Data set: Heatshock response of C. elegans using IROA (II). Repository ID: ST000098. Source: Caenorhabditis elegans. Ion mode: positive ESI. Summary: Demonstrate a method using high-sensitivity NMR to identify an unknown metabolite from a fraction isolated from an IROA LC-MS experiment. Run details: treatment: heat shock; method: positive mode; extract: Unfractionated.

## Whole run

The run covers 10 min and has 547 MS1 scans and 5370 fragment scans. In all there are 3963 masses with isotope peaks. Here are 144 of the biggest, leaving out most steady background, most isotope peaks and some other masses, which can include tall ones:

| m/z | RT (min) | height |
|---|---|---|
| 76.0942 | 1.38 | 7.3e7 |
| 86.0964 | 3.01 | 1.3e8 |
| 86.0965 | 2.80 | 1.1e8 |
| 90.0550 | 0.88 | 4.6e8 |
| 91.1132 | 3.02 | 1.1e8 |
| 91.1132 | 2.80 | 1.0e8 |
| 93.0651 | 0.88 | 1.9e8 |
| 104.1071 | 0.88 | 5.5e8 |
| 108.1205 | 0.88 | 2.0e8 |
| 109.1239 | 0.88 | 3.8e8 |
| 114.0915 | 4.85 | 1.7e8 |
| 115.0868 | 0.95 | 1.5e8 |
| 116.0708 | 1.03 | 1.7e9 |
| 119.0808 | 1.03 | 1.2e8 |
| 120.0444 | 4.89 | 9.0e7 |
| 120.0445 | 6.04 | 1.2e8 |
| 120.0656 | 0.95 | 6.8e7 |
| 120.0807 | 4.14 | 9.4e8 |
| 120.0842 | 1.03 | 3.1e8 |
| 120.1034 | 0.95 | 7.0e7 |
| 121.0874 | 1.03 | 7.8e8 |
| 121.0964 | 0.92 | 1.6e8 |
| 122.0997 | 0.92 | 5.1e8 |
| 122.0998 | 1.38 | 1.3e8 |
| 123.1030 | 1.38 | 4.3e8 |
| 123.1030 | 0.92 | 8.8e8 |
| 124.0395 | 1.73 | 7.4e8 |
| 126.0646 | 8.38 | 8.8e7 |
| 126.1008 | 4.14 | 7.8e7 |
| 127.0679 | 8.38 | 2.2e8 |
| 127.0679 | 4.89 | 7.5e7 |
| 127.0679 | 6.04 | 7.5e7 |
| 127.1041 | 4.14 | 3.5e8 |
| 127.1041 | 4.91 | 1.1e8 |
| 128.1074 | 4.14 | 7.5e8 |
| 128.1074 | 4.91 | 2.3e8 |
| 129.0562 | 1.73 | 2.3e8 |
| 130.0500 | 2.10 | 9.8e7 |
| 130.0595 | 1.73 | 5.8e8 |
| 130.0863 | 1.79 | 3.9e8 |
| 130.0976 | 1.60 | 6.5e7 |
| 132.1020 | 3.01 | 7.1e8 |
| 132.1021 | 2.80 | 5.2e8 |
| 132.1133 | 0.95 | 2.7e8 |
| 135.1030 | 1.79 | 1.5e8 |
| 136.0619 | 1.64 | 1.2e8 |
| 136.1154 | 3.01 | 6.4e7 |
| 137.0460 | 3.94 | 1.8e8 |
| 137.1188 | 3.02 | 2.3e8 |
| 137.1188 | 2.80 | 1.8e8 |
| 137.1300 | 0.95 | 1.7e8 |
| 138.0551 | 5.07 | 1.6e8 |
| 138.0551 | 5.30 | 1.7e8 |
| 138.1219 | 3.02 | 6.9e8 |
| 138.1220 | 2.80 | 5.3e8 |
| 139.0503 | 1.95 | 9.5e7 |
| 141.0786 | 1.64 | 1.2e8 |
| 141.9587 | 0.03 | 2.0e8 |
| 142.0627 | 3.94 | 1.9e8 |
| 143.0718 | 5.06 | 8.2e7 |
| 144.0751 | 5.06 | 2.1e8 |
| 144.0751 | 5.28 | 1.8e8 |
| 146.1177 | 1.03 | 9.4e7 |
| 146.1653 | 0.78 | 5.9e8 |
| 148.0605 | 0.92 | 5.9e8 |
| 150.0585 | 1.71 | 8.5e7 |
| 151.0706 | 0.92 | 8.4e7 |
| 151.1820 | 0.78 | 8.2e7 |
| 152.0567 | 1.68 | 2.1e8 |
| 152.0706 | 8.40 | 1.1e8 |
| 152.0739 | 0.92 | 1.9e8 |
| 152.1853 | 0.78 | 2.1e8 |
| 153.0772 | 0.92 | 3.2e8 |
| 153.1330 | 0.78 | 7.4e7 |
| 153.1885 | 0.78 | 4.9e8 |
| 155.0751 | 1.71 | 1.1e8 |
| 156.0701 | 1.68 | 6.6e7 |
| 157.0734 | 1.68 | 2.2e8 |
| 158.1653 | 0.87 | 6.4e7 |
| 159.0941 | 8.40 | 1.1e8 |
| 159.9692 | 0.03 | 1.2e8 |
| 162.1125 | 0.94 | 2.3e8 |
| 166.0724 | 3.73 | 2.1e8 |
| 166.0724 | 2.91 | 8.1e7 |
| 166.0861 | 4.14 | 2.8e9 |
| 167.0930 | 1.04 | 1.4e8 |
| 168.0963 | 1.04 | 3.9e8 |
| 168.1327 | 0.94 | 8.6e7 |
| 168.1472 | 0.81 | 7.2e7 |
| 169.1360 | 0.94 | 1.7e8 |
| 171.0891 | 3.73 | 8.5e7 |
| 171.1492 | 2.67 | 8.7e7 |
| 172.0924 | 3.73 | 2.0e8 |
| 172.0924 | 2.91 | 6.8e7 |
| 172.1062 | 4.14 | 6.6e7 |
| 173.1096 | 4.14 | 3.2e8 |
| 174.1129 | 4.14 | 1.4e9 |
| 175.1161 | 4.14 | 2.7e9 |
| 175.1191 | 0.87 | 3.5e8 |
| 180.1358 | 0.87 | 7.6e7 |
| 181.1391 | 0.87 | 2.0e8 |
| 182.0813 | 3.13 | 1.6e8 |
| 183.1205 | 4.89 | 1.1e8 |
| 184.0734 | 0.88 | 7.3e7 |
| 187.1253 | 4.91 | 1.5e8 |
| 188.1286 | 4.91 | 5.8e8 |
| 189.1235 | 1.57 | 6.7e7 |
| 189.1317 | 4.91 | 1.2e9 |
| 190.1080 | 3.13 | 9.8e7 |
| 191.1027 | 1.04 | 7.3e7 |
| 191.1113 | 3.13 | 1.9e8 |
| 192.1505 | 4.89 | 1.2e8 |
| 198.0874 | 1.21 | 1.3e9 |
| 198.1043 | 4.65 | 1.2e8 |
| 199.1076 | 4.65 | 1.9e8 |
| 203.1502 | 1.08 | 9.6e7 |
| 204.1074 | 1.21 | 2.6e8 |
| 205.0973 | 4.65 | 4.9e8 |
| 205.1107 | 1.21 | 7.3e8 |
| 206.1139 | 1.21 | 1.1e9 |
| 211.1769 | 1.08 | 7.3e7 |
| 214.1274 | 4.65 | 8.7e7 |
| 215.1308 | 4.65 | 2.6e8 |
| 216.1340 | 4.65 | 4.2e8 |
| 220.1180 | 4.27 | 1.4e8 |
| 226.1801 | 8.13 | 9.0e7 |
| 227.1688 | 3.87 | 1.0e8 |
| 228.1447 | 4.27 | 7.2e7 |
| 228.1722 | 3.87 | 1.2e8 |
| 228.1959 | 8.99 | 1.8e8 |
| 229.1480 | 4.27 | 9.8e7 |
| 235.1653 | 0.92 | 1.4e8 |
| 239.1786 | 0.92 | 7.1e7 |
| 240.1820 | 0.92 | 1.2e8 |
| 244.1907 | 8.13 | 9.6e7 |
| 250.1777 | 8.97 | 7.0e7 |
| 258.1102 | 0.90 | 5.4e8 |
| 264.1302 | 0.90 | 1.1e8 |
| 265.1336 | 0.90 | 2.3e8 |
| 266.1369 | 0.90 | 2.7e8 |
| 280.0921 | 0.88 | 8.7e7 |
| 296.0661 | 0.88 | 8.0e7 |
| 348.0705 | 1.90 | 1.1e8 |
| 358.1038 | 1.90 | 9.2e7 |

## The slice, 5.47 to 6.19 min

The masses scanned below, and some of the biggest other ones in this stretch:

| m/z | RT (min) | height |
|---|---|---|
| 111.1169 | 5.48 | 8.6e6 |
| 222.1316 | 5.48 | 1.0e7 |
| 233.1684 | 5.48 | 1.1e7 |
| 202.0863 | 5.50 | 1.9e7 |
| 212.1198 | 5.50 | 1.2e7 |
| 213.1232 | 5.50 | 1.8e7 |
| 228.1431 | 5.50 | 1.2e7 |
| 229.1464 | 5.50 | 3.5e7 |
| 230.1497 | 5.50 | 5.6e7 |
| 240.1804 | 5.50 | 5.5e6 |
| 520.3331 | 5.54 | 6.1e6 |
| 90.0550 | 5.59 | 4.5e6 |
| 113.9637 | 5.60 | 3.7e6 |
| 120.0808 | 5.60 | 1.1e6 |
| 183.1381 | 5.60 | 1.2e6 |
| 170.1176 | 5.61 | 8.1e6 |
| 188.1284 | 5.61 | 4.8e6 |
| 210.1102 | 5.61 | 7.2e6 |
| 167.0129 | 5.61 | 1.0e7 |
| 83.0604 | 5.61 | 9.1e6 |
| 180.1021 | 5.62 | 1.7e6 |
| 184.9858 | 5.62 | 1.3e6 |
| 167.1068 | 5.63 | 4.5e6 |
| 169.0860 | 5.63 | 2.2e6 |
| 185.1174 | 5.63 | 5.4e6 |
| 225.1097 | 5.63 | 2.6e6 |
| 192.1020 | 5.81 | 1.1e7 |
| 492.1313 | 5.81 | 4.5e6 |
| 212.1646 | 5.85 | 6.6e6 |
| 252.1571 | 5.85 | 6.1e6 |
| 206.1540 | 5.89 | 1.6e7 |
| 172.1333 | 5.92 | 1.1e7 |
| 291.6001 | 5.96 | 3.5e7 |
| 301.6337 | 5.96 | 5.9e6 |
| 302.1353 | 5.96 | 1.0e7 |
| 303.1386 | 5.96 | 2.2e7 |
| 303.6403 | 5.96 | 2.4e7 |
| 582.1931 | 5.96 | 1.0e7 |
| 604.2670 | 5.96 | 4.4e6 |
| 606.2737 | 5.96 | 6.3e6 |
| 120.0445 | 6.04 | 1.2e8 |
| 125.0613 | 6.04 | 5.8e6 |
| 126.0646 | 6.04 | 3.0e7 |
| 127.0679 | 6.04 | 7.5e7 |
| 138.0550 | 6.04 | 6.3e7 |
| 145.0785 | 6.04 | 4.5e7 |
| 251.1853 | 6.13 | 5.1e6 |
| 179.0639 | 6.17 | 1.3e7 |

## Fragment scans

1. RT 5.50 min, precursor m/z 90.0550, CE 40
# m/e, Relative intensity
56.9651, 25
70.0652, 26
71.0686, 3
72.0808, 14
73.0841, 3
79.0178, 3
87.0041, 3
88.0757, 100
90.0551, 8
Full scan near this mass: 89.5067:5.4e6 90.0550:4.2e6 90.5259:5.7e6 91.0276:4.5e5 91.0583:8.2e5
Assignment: No formula scored well. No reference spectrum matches. The spectrum may be mixed.

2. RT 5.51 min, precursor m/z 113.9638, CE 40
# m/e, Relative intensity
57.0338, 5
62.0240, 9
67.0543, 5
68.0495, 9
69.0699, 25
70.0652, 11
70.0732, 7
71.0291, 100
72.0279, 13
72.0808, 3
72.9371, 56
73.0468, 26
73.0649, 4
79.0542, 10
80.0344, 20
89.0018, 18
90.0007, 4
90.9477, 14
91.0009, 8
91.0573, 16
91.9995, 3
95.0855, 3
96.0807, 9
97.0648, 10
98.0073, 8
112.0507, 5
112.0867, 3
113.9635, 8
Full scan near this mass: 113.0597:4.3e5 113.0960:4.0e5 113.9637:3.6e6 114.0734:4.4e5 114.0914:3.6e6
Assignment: No formula scored well. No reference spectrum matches. The spectrum may be mixed.

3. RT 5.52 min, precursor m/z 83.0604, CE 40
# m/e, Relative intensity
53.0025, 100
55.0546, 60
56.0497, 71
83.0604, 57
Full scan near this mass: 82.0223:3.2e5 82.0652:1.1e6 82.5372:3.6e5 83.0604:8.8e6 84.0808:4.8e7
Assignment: Likely formula C4H6N2 ([M+H]+, ion C4H7N2+).

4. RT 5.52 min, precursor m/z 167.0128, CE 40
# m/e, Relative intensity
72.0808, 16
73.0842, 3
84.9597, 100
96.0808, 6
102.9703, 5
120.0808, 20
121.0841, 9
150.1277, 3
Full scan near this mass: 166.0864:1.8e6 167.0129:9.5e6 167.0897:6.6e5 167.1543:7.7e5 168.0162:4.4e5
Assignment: Likely inorganic or metal-containing ion.

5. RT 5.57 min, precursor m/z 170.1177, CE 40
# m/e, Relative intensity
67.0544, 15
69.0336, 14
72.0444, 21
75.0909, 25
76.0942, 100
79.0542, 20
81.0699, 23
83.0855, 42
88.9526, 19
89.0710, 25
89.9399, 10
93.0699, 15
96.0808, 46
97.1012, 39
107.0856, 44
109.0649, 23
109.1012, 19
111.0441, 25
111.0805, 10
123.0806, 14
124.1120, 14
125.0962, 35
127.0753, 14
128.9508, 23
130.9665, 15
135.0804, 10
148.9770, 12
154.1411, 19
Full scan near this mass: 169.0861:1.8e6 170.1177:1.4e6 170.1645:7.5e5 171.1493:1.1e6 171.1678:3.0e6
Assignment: The ion is C9H16NO2+. The spectrum may be mixed.
Peak formulas, by exact mass:
67.0544 = C5H7+
69.0336 = C4H5O+
72.0444 = C3H6NO+
79.0542 = C6H7+
81.0699 = C6H9+
83.0855 = C6H11+
93.0699 = C7H9+
96.0808 = C6H10N+
97.1012 = C7H13+
107.0856 = C8H11+
109.0649 = C7H9O+
109.1012 = C8H13+
111.0441 = C6H7O2+
111.0805 = C7H11O+
123.0806 = C8H11O+
124.1120 = C8H14N+
125.0962 = C8H13O+
127.0753 = C7H11O2+
135.0804 = C9H11O+
Candidates for C9H17NO3 [M+H-H2O]+, with the chance of each:
8-amino-7-oxononanoic acid, CC(N)C(=O)CCCCCC(=O)O (0.14)
something else (0.86)

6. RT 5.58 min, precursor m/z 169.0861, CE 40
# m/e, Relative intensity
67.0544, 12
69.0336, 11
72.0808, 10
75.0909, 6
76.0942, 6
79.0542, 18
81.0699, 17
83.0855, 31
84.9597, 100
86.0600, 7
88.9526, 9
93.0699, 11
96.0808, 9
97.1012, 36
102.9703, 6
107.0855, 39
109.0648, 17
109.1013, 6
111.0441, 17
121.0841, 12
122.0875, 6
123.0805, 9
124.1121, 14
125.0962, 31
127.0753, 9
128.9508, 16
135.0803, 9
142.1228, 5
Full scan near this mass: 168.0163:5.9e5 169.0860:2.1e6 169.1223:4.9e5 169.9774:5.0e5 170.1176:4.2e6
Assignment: The ion is C9H13O3+.
Peak formulas, by exact mass:
67.0544 = C5H7+
69.0336 = C4H5O+
79.0542 = C6H7+
81.0699 = C6H9+
83.0855 = C6H11+
93.0699 = C7H9+
97.1012 = C7H13+
107.0855 = C8H11+
109.0648 = C7H9O+
111.0441 = C6H7O2+
123.0805 = C8H11O+
125.0962 = C8H13O+
127.0753 = C7H11O2+
Candidates for C9H12O3 [M+H]+, with the chance of each:
methylhexahydrophthalic anhydride, CC12CCCCC1C(=O)OC2=O (0.09)
5-methyl-3a,4,5,6,7,7a-hexahydro-2-benzofuran-1,3-dione, CC1CCC2C(=O)OC(=O)C2C1 (0.05)
4-methyl-3a,4,5,6,7,7a-hexahydro-2-benzofuran-1,3-dione, CC1CCCC2C(=O)OC(=O)C12 (0.04)
something else (0.82)

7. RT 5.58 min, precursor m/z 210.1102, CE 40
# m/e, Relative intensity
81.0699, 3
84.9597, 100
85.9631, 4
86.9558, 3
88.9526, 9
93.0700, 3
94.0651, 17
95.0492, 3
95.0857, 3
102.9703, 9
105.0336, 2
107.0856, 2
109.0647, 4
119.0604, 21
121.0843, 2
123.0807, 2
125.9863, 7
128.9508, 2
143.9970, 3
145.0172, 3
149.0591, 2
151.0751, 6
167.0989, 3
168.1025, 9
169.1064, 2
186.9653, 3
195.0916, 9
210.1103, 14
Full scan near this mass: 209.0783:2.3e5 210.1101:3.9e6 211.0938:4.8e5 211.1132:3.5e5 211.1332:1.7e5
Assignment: The ion is C9H17NNaO3+. Another ion of the same compound would help confirm this. Some main peaks are unassigned, so the spectrum may be mixed.

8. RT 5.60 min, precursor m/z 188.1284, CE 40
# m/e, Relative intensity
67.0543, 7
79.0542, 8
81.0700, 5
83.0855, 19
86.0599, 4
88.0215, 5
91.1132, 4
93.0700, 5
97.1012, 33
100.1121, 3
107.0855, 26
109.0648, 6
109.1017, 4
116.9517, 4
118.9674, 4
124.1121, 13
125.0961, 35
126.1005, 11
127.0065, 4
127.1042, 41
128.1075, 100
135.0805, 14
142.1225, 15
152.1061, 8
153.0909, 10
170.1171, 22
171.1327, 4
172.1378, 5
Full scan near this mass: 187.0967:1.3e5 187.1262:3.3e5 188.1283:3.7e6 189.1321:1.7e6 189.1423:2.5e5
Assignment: Mass differences fit H2O to 170.1171, CH2O2 to 142.1225, C2H4O2 to 128.1075, CH2O2 + H2O to 124.1121. Fragments with one fitting formula: 142.1225 C8H16NO+, 125.0961 C8H13O+, 124.1121 C8H14N+, 97.1012 C7H13+, 83.0855 C6H11+, 81.0700 C6H9+, 67.0543 C5H7+. No formula scored well. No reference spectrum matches.

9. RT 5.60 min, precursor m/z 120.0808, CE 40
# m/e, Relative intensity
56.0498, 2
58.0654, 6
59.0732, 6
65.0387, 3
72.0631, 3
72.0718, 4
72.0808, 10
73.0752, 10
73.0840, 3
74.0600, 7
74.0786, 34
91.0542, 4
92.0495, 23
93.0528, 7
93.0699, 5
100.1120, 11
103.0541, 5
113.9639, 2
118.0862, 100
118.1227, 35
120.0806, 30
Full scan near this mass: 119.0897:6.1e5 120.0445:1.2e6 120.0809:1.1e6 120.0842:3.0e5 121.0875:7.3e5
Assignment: Fragments with one fitting formula: 103.0541 C8H7+, 93.0699 C7H9+, 92.0495 C6H6N+. No formula scored well. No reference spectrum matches. The spectrum may be mixed.

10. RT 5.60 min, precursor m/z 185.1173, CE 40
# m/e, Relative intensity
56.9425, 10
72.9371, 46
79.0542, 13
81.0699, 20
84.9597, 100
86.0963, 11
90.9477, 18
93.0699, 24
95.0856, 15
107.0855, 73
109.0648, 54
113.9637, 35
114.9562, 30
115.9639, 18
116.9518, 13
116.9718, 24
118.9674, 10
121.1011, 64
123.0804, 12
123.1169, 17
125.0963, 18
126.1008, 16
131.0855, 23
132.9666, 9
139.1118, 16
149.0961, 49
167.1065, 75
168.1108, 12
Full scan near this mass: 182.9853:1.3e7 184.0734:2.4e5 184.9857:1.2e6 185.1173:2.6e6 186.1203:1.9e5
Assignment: Mass differences fit H2O to 167.1065, 2 H2O to 149.0961, 3 H2O to 131.0855, CH2O2 + H2O to 121.1011. Fragments with one fitting formula: 139.1118 C9H15O+, 125.0963 C8H13O+, 123.1169 C9H15+, 123.0804 C8H11O+, 121.1011 C9H13+, 109.0648 C7H9O+, 107.0855 C8H11+, 95.0856 C7H11+, 93.0699 C7H9+, 81.0699 C6H9+, 79.0542 C6H7+. No formula scored well. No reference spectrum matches.

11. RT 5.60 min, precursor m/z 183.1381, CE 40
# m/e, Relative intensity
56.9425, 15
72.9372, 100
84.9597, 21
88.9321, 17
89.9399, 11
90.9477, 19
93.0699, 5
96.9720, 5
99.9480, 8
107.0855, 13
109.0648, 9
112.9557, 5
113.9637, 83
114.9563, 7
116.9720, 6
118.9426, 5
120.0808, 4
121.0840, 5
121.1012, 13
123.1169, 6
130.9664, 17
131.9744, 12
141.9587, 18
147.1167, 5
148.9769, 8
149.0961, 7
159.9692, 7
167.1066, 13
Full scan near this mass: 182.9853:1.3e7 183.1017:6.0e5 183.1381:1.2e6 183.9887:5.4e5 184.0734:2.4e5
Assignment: Ion formula probably C11H19O2+. This spectrum alone may not be enough to confirm it. Some main peaks are unassigned, so the spectrum may be mixed. The spectrum may be mixed.

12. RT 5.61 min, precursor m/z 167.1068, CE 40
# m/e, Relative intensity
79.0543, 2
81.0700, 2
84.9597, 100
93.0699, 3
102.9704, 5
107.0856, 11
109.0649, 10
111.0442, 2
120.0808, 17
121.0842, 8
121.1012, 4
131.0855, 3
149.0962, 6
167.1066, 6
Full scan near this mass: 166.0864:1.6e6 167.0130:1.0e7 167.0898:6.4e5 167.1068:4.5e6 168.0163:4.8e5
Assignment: Fragments with one fitting formula: 149.0962 C10H13O+, 120.0808 C8H10N+, 109.0649 C7H9O+, 107.0856 C8H11+. Often a marker: 120.0808 (phenylalanine immonium); isomers are possible. No formula scored well. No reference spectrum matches. The spectrum may be mixed.

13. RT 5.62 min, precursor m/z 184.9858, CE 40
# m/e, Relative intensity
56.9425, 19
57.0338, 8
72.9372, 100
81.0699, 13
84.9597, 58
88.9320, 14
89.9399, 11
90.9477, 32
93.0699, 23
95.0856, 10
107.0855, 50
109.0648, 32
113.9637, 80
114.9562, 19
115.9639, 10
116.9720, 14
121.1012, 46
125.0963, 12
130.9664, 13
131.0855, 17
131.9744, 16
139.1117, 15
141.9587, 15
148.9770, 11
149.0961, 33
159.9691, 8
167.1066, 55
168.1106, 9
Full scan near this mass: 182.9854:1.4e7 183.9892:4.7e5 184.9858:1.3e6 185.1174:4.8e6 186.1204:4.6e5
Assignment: Likely inorganic or metal-containing ion. The spectrum may be mixed.

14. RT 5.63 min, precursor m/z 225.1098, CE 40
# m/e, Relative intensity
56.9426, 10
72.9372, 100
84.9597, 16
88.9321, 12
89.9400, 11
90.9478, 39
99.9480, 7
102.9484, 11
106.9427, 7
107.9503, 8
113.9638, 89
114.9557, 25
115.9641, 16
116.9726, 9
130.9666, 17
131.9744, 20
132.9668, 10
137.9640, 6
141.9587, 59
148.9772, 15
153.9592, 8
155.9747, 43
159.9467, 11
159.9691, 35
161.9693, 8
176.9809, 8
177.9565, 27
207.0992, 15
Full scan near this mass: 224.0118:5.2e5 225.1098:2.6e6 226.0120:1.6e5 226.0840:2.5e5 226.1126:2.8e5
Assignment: Ion formula probably C10H18NaO4+. This spectrum alone may not be enough to confirm it. Some main peaks are unassigned, so the spectrum may be mixed.

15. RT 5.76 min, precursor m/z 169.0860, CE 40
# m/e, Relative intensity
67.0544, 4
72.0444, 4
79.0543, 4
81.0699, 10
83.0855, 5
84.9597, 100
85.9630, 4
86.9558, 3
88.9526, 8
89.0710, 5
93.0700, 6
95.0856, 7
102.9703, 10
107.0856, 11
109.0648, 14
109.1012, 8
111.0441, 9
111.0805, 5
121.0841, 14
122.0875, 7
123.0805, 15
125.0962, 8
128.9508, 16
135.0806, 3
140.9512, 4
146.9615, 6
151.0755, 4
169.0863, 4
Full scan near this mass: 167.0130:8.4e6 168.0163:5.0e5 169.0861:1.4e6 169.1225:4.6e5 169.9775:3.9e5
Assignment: Likely formula C9H12O3 ([M+H]+, ion C9H13O3+). Some main peaks are unassigned, so the spectrum may be mixed.

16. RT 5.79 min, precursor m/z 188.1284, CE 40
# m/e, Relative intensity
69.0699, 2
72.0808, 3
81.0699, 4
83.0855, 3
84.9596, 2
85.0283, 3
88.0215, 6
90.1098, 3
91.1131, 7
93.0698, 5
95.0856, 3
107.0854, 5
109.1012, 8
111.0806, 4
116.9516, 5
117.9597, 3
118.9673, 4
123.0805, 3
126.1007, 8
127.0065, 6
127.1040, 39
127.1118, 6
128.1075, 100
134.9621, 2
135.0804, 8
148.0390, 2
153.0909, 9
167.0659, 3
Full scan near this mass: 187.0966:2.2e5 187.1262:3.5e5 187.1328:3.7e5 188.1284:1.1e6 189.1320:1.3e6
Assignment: Mass differences fit C2H4O2 to 128.1075. Fragments with one fitting formula: 128.1075 C7H14NO+, 127.1118 C8H15O+, 109.1012 C8H13+. No formula scored well. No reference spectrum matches.

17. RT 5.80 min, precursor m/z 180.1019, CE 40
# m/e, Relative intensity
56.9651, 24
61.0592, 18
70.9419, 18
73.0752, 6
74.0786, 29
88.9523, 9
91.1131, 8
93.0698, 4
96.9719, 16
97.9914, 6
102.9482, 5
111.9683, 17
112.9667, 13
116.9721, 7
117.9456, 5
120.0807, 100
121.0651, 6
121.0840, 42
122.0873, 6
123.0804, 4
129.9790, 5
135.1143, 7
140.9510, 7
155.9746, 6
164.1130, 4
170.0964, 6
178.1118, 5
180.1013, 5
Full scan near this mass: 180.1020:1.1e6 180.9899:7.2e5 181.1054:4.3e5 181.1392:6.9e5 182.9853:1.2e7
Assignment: Mass differences fit C2H4O2 to 120.0807. Fragments with one fitting formula: 121.0651 C8H9O+, 120.0807 C8H10N+. Often a marker: 120.0807 (phenylalanine immonium); isomers are possible. No formula scored well. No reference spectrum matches.

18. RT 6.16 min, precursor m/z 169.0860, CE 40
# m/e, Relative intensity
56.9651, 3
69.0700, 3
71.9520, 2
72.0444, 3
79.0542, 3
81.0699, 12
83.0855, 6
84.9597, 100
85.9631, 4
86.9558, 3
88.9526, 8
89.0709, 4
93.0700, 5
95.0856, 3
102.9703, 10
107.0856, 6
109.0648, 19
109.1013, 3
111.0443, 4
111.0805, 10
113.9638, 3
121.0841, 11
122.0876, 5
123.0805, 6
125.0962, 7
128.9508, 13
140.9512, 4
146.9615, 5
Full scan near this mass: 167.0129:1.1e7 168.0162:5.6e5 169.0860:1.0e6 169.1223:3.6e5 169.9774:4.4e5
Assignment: Ion formula probably C9H13O3+. Some main peaks are unassigned, so the spectrum may be mixed.

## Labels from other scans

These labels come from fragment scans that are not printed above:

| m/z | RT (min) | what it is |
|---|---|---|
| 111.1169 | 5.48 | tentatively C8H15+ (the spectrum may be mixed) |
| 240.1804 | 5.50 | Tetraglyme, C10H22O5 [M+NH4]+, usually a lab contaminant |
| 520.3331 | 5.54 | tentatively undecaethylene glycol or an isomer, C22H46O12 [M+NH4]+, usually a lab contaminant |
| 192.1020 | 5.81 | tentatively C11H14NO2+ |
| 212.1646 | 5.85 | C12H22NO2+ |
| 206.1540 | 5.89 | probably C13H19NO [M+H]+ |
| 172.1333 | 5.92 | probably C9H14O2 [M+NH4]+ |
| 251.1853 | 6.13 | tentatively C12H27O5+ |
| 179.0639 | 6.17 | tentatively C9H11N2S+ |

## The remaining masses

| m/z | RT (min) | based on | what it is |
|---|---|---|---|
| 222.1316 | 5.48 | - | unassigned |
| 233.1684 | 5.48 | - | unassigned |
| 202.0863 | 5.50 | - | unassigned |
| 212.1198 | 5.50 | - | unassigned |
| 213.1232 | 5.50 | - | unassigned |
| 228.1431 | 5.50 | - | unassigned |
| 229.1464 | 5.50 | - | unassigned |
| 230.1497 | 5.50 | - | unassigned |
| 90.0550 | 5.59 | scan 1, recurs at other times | unassigned (perhaps background, or a peak's tail) |
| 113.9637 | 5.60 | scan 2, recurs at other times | unassigned (perhaps background, or a peak's tail) |
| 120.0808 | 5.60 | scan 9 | unassigned |
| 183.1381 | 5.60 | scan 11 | tentatively C11H19O2+ (the spectrum may be mixed) |
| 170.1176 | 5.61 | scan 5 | C9H16NO2+ (the spectrum may be mixed) |
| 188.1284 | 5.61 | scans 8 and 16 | unassigned |
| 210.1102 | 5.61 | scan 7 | probably C9H17NNaO3+ (the spectrum may be mixed) |
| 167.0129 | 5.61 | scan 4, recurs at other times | probably an inorganic or metal-containing ion (perhaps background, or a peak's tail) |
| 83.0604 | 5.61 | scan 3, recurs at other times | probably C4H6N2 [M+H]+ (perhaps background, or a peak's tail) |
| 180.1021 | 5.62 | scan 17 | unassigned |
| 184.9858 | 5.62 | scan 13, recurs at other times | probably an inorganic or metal-containing ion (perhaps background, or a peak's tail) |
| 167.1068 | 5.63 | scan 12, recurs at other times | unassigned (perhaps background, or a peak's tail) |
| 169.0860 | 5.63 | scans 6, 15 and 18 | probably C9H12O3 [M+H]+ (the spectrum may be mixed) |
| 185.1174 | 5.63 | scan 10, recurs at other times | unassigned (perhaps background, or a peak's tail) |
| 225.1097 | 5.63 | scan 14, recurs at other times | tentatively C10H18NaO4+ (the spectrum may be mixed) (perhaps background, or a peak's tail) |
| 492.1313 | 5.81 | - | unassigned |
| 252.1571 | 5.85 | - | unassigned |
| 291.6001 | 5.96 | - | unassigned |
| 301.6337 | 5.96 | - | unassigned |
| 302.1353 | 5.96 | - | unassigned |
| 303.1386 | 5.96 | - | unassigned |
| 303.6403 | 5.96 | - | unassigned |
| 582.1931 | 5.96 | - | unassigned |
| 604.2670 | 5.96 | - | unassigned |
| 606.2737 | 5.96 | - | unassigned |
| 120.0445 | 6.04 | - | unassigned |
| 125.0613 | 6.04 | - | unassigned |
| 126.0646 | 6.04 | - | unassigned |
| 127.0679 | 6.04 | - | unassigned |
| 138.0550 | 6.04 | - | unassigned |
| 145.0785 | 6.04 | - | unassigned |